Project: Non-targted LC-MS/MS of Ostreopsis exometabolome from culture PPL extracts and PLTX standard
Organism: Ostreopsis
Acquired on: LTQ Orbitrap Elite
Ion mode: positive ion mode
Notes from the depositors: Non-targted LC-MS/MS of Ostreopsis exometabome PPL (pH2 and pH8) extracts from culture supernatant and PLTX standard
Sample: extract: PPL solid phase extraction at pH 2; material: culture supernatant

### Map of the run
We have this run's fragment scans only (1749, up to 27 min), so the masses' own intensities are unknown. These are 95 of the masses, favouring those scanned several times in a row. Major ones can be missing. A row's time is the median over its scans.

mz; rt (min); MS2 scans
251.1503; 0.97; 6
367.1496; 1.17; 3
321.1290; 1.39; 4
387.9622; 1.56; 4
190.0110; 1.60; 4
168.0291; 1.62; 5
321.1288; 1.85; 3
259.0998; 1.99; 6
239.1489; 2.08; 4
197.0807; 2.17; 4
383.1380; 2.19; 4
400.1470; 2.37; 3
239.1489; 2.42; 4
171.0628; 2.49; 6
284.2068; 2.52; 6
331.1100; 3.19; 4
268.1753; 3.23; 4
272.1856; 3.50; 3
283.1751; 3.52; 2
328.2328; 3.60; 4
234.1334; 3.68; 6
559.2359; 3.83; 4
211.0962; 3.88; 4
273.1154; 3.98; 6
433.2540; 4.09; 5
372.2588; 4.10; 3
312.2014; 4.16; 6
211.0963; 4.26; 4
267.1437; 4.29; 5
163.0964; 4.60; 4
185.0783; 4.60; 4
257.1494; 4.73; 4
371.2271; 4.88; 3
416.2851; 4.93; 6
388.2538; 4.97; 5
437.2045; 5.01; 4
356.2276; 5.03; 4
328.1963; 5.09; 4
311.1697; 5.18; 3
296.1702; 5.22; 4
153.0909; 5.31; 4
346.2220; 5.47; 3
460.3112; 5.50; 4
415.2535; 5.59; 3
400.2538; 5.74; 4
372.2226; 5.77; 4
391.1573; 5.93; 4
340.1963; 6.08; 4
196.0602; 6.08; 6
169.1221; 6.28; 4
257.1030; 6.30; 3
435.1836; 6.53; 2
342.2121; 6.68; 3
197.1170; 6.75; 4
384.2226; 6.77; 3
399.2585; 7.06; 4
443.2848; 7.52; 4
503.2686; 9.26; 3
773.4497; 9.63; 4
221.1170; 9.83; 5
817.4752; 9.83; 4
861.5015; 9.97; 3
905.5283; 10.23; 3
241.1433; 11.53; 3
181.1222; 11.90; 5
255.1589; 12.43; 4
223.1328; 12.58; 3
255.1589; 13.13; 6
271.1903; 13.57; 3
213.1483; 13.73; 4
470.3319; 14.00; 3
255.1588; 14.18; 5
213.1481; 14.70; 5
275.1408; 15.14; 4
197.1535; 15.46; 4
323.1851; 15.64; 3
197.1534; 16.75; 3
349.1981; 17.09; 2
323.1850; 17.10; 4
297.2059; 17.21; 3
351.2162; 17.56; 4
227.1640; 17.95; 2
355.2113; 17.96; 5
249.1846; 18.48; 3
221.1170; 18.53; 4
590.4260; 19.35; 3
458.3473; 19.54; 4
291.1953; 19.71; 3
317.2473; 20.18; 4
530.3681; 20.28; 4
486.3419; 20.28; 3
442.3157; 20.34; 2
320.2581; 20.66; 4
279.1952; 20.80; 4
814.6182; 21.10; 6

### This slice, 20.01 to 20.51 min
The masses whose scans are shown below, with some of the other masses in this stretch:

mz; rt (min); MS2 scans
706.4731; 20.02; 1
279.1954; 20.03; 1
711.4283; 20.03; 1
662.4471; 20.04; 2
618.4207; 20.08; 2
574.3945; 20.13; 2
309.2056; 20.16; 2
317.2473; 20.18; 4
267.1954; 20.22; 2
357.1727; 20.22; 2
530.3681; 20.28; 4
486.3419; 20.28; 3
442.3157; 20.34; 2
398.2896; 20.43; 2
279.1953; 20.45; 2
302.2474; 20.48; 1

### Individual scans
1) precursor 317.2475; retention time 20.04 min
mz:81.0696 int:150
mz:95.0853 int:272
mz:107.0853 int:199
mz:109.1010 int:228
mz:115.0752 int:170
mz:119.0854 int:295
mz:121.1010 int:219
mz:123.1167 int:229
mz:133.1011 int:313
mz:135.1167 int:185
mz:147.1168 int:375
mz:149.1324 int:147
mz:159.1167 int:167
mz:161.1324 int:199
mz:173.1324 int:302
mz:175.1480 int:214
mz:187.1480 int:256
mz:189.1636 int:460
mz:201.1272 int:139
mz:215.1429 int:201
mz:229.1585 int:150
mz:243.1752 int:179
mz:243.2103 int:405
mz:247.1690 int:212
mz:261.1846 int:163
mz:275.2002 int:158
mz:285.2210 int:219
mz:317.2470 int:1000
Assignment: Composition C21H33O2+; not identified further. Estimated probability 1.00.
Fragment ions: 317.2470: C21H33O2+ (precursor); 285.2210: C20H29O+; 275.2002: C18H27O2+; 261.1846: C17H25O2+; 247.1690: C16H23O2+; 243.2103: C18H27+; 229.1585: C16H21O+; 215.1429: C15H19O+; 201.1272: C14H17O+; 189.1636: C14H21+; 187.1480: C14H19+; 175.1480: C13H19+; 173.1324: C13H17+; 161.1324: C12H17+; 159.1167: C12H15+; 149.1324: C11H17+; 147.1168: C11H15+; 135.1167: C10H15+; 133.1011: C10H13+; 123.1167: C9H15+; 121.1010: C9H13+; 119.0854: C9H11+; 115.0752: C6H11O2+; 109.1010: C8H13+; 107.0853: C8H11+; 95.0853: C7H11+; 81.0696: C6H9+

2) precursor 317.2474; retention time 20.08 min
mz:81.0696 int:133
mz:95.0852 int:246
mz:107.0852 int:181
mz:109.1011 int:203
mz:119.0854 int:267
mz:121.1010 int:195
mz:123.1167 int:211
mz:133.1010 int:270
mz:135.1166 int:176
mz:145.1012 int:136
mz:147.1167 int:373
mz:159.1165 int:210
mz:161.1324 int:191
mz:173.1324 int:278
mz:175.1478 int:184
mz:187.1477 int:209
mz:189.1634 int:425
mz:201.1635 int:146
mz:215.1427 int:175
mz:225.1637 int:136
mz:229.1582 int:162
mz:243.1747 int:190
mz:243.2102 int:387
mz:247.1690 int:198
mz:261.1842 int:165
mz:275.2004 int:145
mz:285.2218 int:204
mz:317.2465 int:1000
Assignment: Composition C21H33O2+; not identified further. Estimated probability 1.00.
Fragment ions: 317.2465: C21H33O2+ (precursor); 275.2004: C18H27O2+; 261.1842: C17H25O2+; 247.1690: C16H23O2+; 243.2102: C18H27+; 243.1747: C17H23O+; 229.1582: C16H21O+; 215.1427: C15H19O+; 201.1635: C15H21+; 189.1634: C14H21+; 187.1477: C14H19+; 175.1478: C13H19+; 173.1324: C13H17+; 161.1324: C12H17+; 159.1165: C12H15+; 147.1167: C11H15+; 145.1012: C11H13+; 135.1166: C10H15+; 133.1010: C10H13+; 123.1167: C9H15+; 121.1010: C9H13+; 119.0854: C9H11+; 109.1011: C8H13+; 107.0852: C8H11+; 95.0852: C7H11+; 81.0696: C6H9+

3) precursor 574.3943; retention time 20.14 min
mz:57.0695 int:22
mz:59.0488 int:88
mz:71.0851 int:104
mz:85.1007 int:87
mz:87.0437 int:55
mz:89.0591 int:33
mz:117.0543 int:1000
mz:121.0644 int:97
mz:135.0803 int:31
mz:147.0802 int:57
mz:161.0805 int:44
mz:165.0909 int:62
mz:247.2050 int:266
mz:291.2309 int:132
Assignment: Tentatively CCCCCCCCCc1ccc(OCCOCCOCCOCCOCCOCCOCC(=O)OC)cc1 or a related isomer (C30H52O9, [M+NH4]+). Estimated probability 0.53. Class: Phenol ethers.
Candidates for C30H52O9 [M+NH4]+, with the chance of each: CCCCCCCCCc1ccc(OCCOCCOCCOCCOCCOCCOCC(=O)OC)cc1 (41%); CCCCCCCCCc1ccc(OCCOCCOCCOCCOCCOCCOCCC(=O)O)cc1 (19%); something else (40%)
Fragment ions: 291.2309: C19H31O2+; 247.2050: C17H27O+; 165.0909: C10H13O2+; 161.0805: C7H13O4+; 147.0802: C10H11O+; 121.0644: C8H9O+; 117.0543: C5H9O3+; 87.0437: C4H7O2+; 85.1007: C6H13+; 71.0851: C5H11+; 59.0488: C3H7O+

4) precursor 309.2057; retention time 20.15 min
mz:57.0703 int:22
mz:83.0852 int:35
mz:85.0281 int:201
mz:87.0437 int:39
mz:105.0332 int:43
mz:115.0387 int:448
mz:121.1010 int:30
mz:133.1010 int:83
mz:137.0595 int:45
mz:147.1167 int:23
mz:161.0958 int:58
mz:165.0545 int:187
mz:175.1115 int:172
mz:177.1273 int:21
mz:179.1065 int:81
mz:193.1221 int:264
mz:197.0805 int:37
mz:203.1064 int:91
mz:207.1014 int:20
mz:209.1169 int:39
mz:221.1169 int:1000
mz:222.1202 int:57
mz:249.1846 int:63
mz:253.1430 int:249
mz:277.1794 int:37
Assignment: Composition C18H29O4+; not identified further. Estimated probability 0.97.
Fragment ions: 253.1430: C14H21O4+; 249.1846: C16H25O2+; 221.1169: C13H17O3+; 193.1221: C12H17O2+; 179.1065: C11H15O2+; 175.1115: C12H15O+; 165.0545: C9H9O3+; 161.0958: C11H13O+; 137.0595: C8H9O2+; 133.1010: C10H13+; 115.0387: C5H7O3+; 105.0332: C7H5O+; 85.0281: C4H5O2+

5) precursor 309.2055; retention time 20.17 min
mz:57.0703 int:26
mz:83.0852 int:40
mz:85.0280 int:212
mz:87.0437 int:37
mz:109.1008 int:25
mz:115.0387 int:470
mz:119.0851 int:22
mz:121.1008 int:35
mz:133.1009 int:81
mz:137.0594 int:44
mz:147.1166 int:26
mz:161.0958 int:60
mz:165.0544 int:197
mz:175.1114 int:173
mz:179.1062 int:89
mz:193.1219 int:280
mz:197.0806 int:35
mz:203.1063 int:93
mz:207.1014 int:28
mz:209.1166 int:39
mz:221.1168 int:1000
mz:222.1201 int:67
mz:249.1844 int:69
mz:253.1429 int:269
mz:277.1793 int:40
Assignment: Composition C18H29O4+; not identified further. Estimated probability 0.97.
Fragment ions: 277.1793: C17H25O3+; 253.1429: C14H21O4+; 249.1844: C16H25O2+; 221.1168: C13H17O3+; 193.1219: C12H17O2+; 179.1062: C11H15O2+; 175.1114: C12H15O+; 165.0544: C9H9O3+; 161.0958: C11H13O+; 137.0594: C8H9O2+; 133.1009: C10H13+; 115.0387: C5H7O3+; 85.0280: C4H5O2+; 83.0852: C6H11+

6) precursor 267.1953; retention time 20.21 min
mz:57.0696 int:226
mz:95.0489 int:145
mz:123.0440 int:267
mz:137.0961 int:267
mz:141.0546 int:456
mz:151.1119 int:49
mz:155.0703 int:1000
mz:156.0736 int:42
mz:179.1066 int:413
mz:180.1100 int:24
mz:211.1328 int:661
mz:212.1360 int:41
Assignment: Composition C16H27O3+; not identified further. Estimated probability 0.95.
Fragment ions: 211.1328: C12H19O3+; 179.1066: C11H15O2+; 155.0703: C8H11O3+; 151.1119: C10H15O+; 141.0546: C7H9O3+; 137.0961: C9H13O+; 123.0440: C7H7O2+; 95.0489: C6H7O+; 57.0696: C4H9+

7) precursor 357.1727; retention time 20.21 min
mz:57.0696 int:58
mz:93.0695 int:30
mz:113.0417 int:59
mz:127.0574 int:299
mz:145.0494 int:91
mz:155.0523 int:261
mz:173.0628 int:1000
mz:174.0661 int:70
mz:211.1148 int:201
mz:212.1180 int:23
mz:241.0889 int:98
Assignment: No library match. Formula candidates: C18H29O5S+ 0.41. Neutral losses: C6H10O4 to 211.1148. By mass alone: 145.0494 C6H9O4+, 57.0696 C4H9+.

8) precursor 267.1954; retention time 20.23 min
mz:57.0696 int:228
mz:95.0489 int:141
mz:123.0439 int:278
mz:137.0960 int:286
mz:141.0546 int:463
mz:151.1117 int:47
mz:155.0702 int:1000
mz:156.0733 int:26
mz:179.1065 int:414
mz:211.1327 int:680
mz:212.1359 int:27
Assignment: Composition C16H27O3+; not identified further. Estimated probability 0.95.
Fragment ions: 211.1327: C12H19O3+; 179.1065: C11H15O2+; 155.0702: C8H11O3+; 151.1117: C10H15O+; 141.0546: C7H9O3+; 137.0960: C9H13O+; 123.0439: C7H7O2+; 95.0489: C6H7O+; 57.0696: C4H9+

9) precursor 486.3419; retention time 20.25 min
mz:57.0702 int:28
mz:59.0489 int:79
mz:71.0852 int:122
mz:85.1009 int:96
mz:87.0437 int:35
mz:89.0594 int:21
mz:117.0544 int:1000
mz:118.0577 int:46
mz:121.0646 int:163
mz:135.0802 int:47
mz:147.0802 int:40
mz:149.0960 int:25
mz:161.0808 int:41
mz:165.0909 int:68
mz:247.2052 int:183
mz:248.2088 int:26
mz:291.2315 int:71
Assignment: Tentatively CCCCCCCCCc1ccc(OCCOCCOCCOCCOCC(=O)OC)cc1 or a related isomer (C26H44O7, [M+NH4]+). Estimated probability 0.51.
Fragment ions: 291.2315: C19H31O2+; 247.2052: C17H27O+; 165.0909: C10H13O2+; 161.0808: C7H13O4+; 135.0802: C9H11O+; 121.0646: C8H9O+; 117.0544: C5H9O3+; 85.1009: C6H13+; 71.0852: C5H11+; 59.0489: C3H7O+

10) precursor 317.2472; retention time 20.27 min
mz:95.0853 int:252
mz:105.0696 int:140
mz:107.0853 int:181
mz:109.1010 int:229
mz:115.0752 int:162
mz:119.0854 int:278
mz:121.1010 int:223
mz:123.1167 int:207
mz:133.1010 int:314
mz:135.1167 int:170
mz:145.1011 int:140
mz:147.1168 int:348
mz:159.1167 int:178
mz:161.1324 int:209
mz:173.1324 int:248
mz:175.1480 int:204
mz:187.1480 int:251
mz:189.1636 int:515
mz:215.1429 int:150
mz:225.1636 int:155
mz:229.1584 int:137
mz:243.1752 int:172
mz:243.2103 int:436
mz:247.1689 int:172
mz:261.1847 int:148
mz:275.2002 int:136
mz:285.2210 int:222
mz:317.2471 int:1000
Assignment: Composition C21H33O2+; not identified further. Estimated probability 1.00.
Fragment ions: 317.2471: C21H33O2+ (precursor); 285.2210: C20H29O+; 275.2002: C18H27O2+; 261.1847: C17H25O2+; 247.1689: C16H23O2+; 243.2103: C18H27+; 229.1584: C16H21O+; 215.1429: C15H19O+; 189.1636: C14H21+; 187.1480: C14H19+; 175.1480: C13H19+; 173.1324: C13H17+; 161.1324: C12H17+; 159.1167: C12H15+; 147.1168: C11H15+; 145.1011: C11H13+; 135.1167: C10H15+; 133.1010: C10H13+; 123.1167: C9H15+; 121.1010: C9H13+; 119.0854: C9H11+; 115.0752: C6H11O2+; 109.1010: C8H13+; 107.0853: C8H11+; 105.0696: C8H9+; 95.0853: C7H11+

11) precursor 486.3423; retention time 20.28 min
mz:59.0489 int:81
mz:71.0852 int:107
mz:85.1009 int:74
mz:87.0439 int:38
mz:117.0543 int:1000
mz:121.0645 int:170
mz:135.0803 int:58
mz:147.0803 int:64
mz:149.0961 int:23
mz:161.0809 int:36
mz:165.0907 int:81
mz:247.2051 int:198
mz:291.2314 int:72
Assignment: Composition C26H48NO7+; not identified further. Estimated probability 1.00.
Fragment ions: 291.2314: C19H31O2+; 247.2051: C17H27O+; 165.0907: C10H13O2+; 147.0803: C10H11O+; 135.0803: C9H11O+; 121.0645: C8H9O+; 117.0543: C5H9O3+; 85.1009: C6H13+; 71.0852: C5H11+; 59.0489: C3H7O+

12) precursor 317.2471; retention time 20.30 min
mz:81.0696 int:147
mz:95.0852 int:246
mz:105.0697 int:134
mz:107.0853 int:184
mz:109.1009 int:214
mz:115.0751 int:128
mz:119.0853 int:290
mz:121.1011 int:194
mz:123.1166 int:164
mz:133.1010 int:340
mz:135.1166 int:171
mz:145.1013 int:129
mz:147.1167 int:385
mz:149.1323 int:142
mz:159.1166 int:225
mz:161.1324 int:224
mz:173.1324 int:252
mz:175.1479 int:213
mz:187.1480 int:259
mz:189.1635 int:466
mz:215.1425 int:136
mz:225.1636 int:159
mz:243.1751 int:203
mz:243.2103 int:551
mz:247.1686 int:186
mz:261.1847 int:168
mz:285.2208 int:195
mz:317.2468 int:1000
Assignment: Composition C21H33O2+; not identified further. Estimated probability 1.00.
Fragment ions: 317.2468: C21H33O2+ (precursor); 285.2208: C20H29O+; 261.1847: C17H25O2+; 247.1686: C16H23O2+; 243.2103: C18H27+; 215.1425: C15H19O+; 189.1635: C14H21+; 187.1480: C14H19+; 175.1479: C13H19+; 173.1324: C13H17+; 161.1324: C12H17+; 159.1166: C12H15+; 149.1323: C11H17+; 147.1167: C11H15+; 145.1013: C11H13+; 135.1166: C10H15+; 133.1010: C10H13+; 123.1166: C9H15+; 121.1011: C9H13+; 119.0853: C9H11+; 115.0751: C6H11O2+; 109.1009: C8H13+; 107.0853: C8H11+; 105.0697: C8H9+; 95.0852: C7H11+; 81.0696: C6H9+

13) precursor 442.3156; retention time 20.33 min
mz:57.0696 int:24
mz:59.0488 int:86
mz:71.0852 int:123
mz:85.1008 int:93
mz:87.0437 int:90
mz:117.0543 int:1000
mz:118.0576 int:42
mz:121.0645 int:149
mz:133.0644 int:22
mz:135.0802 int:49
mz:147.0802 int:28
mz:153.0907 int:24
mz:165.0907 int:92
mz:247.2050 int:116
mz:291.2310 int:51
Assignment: Tentatively CCCCCCCCCc1ccc(OCCOCCOCCOCC(=O)OC)cc1 or a related isomer (C24H40O6, [M+NH4]+). Estimated probability 0.52. Class: Phenol ethers.
Candidates for C24H40O6 [M+NH4]+, with the chance of each: CCCCCCCCCc1ccc(OCCOCCOCCOCC(=O)OC)cc1 (43%); CCCCCCC(C)(C)c1ccc(OCCOCCOCCOCC(=O)OC)cc1 (in silico) (4%); something else (53%)
Fragment ions: 291.2310: C19H31O2+; 247.2050: C17H27O+; 165.0907: C10H13O2+; 135.0802: C9H11O+; 121.0645: C8H9O+; 117.0543: C5H9O3+; 87.0437: C4H7O2+; 85.1008: C6H13+; 71.0852: C5H11+; 59.0488: C3H7O+

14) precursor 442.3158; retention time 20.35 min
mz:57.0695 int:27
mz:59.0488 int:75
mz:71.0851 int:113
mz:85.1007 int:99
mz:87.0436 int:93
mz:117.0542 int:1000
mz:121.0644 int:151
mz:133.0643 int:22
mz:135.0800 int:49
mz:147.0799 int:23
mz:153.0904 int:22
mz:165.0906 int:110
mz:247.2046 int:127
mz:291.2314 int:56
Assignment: Composition C24H44NO6+; not identified further. Estimated probability 1.00. Class: Phenol ethers.
Fragment ions: 291.2314: C19H31O2+; 247.2046: C17H27O+; 165.0906: C10H13O2+; 135.0800: C9H11O+; 121.0644: C8H9O+; 117.0542: C5H9O3+; 87.0436: C4H7O2+; 85.1007: C6H13+; 71.0851: C5H11+; 59.0488: C3H7O+

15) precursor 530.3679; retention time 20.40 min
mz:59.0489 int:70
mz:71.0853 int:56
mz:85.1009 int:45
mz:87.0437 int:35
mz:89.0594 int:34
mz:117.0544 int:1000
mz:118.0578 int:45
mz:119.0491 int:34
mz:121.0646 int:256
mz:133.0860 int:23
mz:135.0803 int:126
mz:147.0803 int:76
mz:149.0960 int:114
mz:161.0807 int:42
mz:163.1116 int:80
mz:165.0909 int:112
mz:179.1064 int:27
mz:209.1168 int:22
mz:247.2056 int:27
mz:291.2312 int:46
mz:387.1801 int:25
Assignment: Tentatively CCCCCCCCCc1ccc(OCCOCCOCCOCCOCCOCC(=O)OC)cc1 or a related isomer (C28H48O8, [M+NH4]+). Estimated probability 0.51.
Candidates for C28H48O8 [M+NH4]+, with the chance of each: CCCCCCCCCc1ccc(OCCOCCOCCOCCOCCOCC(=O)OC)cc1 (27%); CCCCCCC(C)(C)c1ccc(OCCOCCOCCOCCOCCOCC(=O)OC)cc1 (in silico) (9%); something else (64%)
Fragment ions: 291.2312: C19H31O2+; 165.0909: C10H13O2+; 163.1116: C11H15O+; 161.0807: C7H13O4+; 149.0960: C10H13O+; 147.0803: C10H11O+; 135.0803: C9H11O+; 121.0646: C8H9O+; 117.0544: C5H9O3+; 85.1009: C6H13+; 71.0853: C5H11+; 59.0489: C3H7O+

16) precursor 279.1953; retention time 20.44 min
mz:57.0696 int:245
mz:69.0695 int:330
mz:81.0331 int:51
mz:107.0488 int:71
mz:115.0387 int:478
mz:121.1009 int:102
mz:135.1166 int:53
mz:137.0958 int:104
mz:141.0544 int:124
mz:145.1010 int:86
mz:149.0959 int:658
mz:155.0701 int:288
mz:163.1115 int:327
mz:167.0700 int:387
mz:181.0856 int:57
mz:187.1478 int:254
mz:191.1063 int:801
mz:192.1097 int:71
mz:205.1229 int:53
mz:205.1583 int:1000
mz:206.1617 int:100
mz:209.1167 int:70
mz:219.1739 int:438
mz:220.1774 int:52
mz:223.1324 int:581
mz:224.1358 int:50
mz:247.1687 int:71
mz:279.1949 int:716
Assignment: Composition C17H27O3+; not identified further. Estimated probability 1.00.
Fragment ions: 279.1949: C17H27O3+ (precursor); 247.1687: C16H23O2+; 223.1324: C13H19O3+; 219.1739: C15H23O+; 209.1167: C12H17O3+; 205.1583: C14H21O+; 191.1063: C12H15O2+; 187.1478: C14H19+; 181.0856: C10H13O3+; 167.0700: C9H11O3+; 163.1115: C11H15O+; 155.0701: C8H11O3+; 149.0959: C10H13O+; 145.1010: C11H13+; 141.0544: C7H9O3+; 137.0958: C9H13O+; 135.1166: C10H15+; 121.1009: C9H13+; 115.0387: C5H7O3+; 107.0488: C7H7O+; 81.0331: C5H5O+; 69.0695: C5H9+; 57.0696: C4H9+

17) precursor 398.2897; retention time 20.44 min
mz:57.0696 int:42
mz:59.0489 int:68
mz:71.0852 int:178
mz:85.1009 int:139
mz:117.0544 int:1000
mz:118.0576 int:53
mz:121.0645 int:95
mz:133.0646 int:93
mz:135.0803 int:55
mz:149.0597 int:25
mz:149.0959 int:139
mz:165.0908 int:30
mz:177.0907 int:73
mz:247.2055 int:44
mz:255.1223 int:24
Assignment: Tentatively methyl 2-[2-[2-(4-nonylphenoxy)ethoxy]ethoxy]acetate, CCCCCCCCCc1ccc(OCCOCCOCC(=O)OC)cc1 or a related isomer (C22H36O5, [M+NH4]+). Estimated probability 0.50.
Fragment ions: 247.2055: C17H27O+; 177.0907: C11H13O2+; 149.0959: C10H13O+; 135.0803: C9H11O+; 133.0646: C9H9O+; 121.0645: C8H9O+; 117.0544: C5H9O3+; 85.1009: C6H13+; 71.0852: C5H11+; 59.0489: C3H7O+; 57.0696: C4H9+

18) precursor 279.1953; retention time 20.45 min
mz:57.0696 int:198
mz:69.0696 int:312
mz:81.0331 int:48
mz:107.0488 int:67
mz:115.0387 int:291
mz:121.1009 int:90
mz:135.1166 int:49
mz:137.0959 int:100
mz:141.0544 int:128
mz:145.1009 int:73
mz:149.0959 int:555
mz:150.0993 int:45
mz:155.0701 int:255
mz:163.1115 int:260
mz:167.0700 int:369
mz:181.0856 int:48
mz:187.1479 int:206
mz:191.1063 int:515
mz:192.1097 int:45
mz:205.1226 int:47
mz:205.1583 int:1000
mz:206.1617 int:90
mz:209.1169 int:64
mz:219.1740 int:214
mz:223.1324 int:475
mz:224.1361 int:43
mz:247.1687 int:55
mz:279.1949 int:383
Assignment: Composition C17H27O3+; not identified further. Estimated probability 1.00.
Fragment ions: 279.1949: C17H27O3+ (precursor); 247.1687: C16H23O2+; 223.1324: C13H19O3+; 219.1740: C15H23O+; 209.1169: C12H17O3+; 205.1583: C14H21O+; 205.1226: C13H17O2+; 191.1063: C12H15O2+; 187.1479: C14H19+; 181.0856: C10H13O3+; 167.0700: C9H11O3+; 163.1115: C11H15O+; 155.0701: C8H11O3+; 149.0959: C10H13O+; 145.1009: C11H13+; 141.0544: C7H9O3+; 137.0959: C9H13O+; 135.1166: C10H15+; 121.1009: C9H13+; 115.0387: C5H7O3+; 107.0488: C7H7O+; 81.0331: C5H5O+; 69.0696: C5H9+; 57.0696: C4H9+

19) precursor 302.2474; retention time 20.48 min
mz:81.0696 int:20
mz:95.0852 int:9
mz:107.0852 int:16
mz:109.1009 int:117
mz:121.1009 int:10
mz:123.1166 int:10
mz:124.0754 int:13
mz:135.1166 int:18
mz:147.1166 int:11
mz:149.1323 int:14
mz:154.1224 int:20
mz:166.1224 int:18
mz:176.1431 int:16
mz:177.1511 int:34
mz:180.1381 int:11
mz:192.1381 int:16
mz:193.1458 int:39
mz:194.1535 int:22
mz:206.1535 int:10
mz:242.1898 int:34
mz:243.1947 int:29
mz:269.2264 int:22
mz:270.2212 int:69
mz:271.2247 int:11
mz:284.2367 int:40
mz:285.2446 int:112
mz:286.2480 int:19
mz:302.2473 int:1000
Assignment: Composition C20H32NO+; not identified further. Estimated probability 1.00.
Fragment ions: 302.2473: C20H32NO+ (precursor); 285.2446: C20H31N+•; 284.2367: C20H30N+; 270.2212: C19H28N+; 242.1898: C17H24N+; 206.1535: C13H20NO+; 194.1535: C12H20NO+; 193.1458: C12H19NO+•; 192.1381: C12H18NO+; 180.1381: C11H18NO+; 177.1511: C12H19N+•; 176.1431: C12H18N+; 166.1224: C10H16NO+; 154.1224: C9H16NO+; 149.1323: C11H17+; 147.1166: C11H15+; 135.1166: C10H15+; 124.0754: C7H10NO+; 123.1166: C9H15+; 121.1009: C9H13+; 109.1009: C8H13+; 107.0852: C8H11+; 95.0852: C7H11+; 81.0696: C6H9+

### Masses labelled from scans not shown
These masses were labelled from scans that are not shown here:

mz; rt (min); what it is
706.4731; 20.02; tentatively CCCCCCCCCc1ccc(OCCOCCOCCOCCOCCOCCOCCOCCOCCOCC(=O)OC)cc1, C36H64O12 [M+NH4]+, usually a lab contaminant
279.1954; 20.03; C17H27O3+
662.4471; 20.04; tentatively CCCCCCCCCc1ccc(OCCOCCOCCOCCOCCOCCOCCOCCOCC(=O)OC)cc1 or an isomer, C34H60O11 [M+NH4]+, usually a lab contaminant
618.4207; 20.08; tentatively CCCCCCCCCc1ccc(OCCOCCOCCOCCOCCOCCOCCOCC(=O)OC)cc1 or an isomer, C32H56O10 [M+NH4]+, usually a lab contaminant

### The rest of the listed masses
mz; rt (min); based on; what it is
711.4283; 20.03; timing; probably [M+Na]+ of the molecule that gives 706.4731 (C36H64O12), usually a lab contaminant
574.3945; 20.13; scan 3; tentatively CCCCCCCCCc1ccc(OCCOCCOCCOCCOCCOCCOCC(=O)OC)cc1 or an isomer, C30H52O9 [M+NH4]+, usually a lab contaminant
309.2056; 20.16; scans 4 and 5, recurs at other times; C18H29O4+ (perhaps background, or a peak's tail)
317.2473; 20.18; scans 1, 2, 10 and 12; C21H33O2+
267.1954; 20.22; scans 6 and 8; C16H27O3+
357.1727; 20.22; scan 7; unlabelled
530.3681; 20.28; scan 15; tentatively CCCCCCCCCc1ccc(OCCOCCOCCOCCOCCOCC(=O)OC)cc1 or an isomer, C28H48O8 [M+NH4]+, usually a lab contaminant
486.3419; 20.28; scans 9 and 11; tentatively CCCCCCCCCc1ccc(OCCOCCOCCOCCOCC(=O)OC)cc1 or an isomer, C26H44O7 [M+NH4]+, usually a lab contaminant
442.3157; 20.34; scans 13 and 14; tentatively CCCCCCCCCc1ccc(OCCOCCOCCOCC(=O)OC)cc1 or an isomer, C24H40O6 [M+NH4]+, usually a lab contaminant
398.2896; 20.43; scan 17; tentatively methyl 2-[2-[2-(4-nonylphenoxy)ethoxy]ethoxy]acetate or an isomer, C22H36O5 [M+NH4]+, usually a lab contaminant
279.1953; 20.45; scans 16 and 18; C17H27O3+
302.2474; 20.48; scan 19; C20H32NO+

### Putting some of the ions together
- At 20.02 min, 2 masses probably come from one molecule, tentatively CCCCCCCCCc1ccc(OCCOCCOCCOCCOCCOCCOCCOCCOCCOCC(=O)OC)cc1 (C36H64O12), usually a lab contaminant: 706.4731 [M+NH4]+ and 711.4283 [M+Na]+.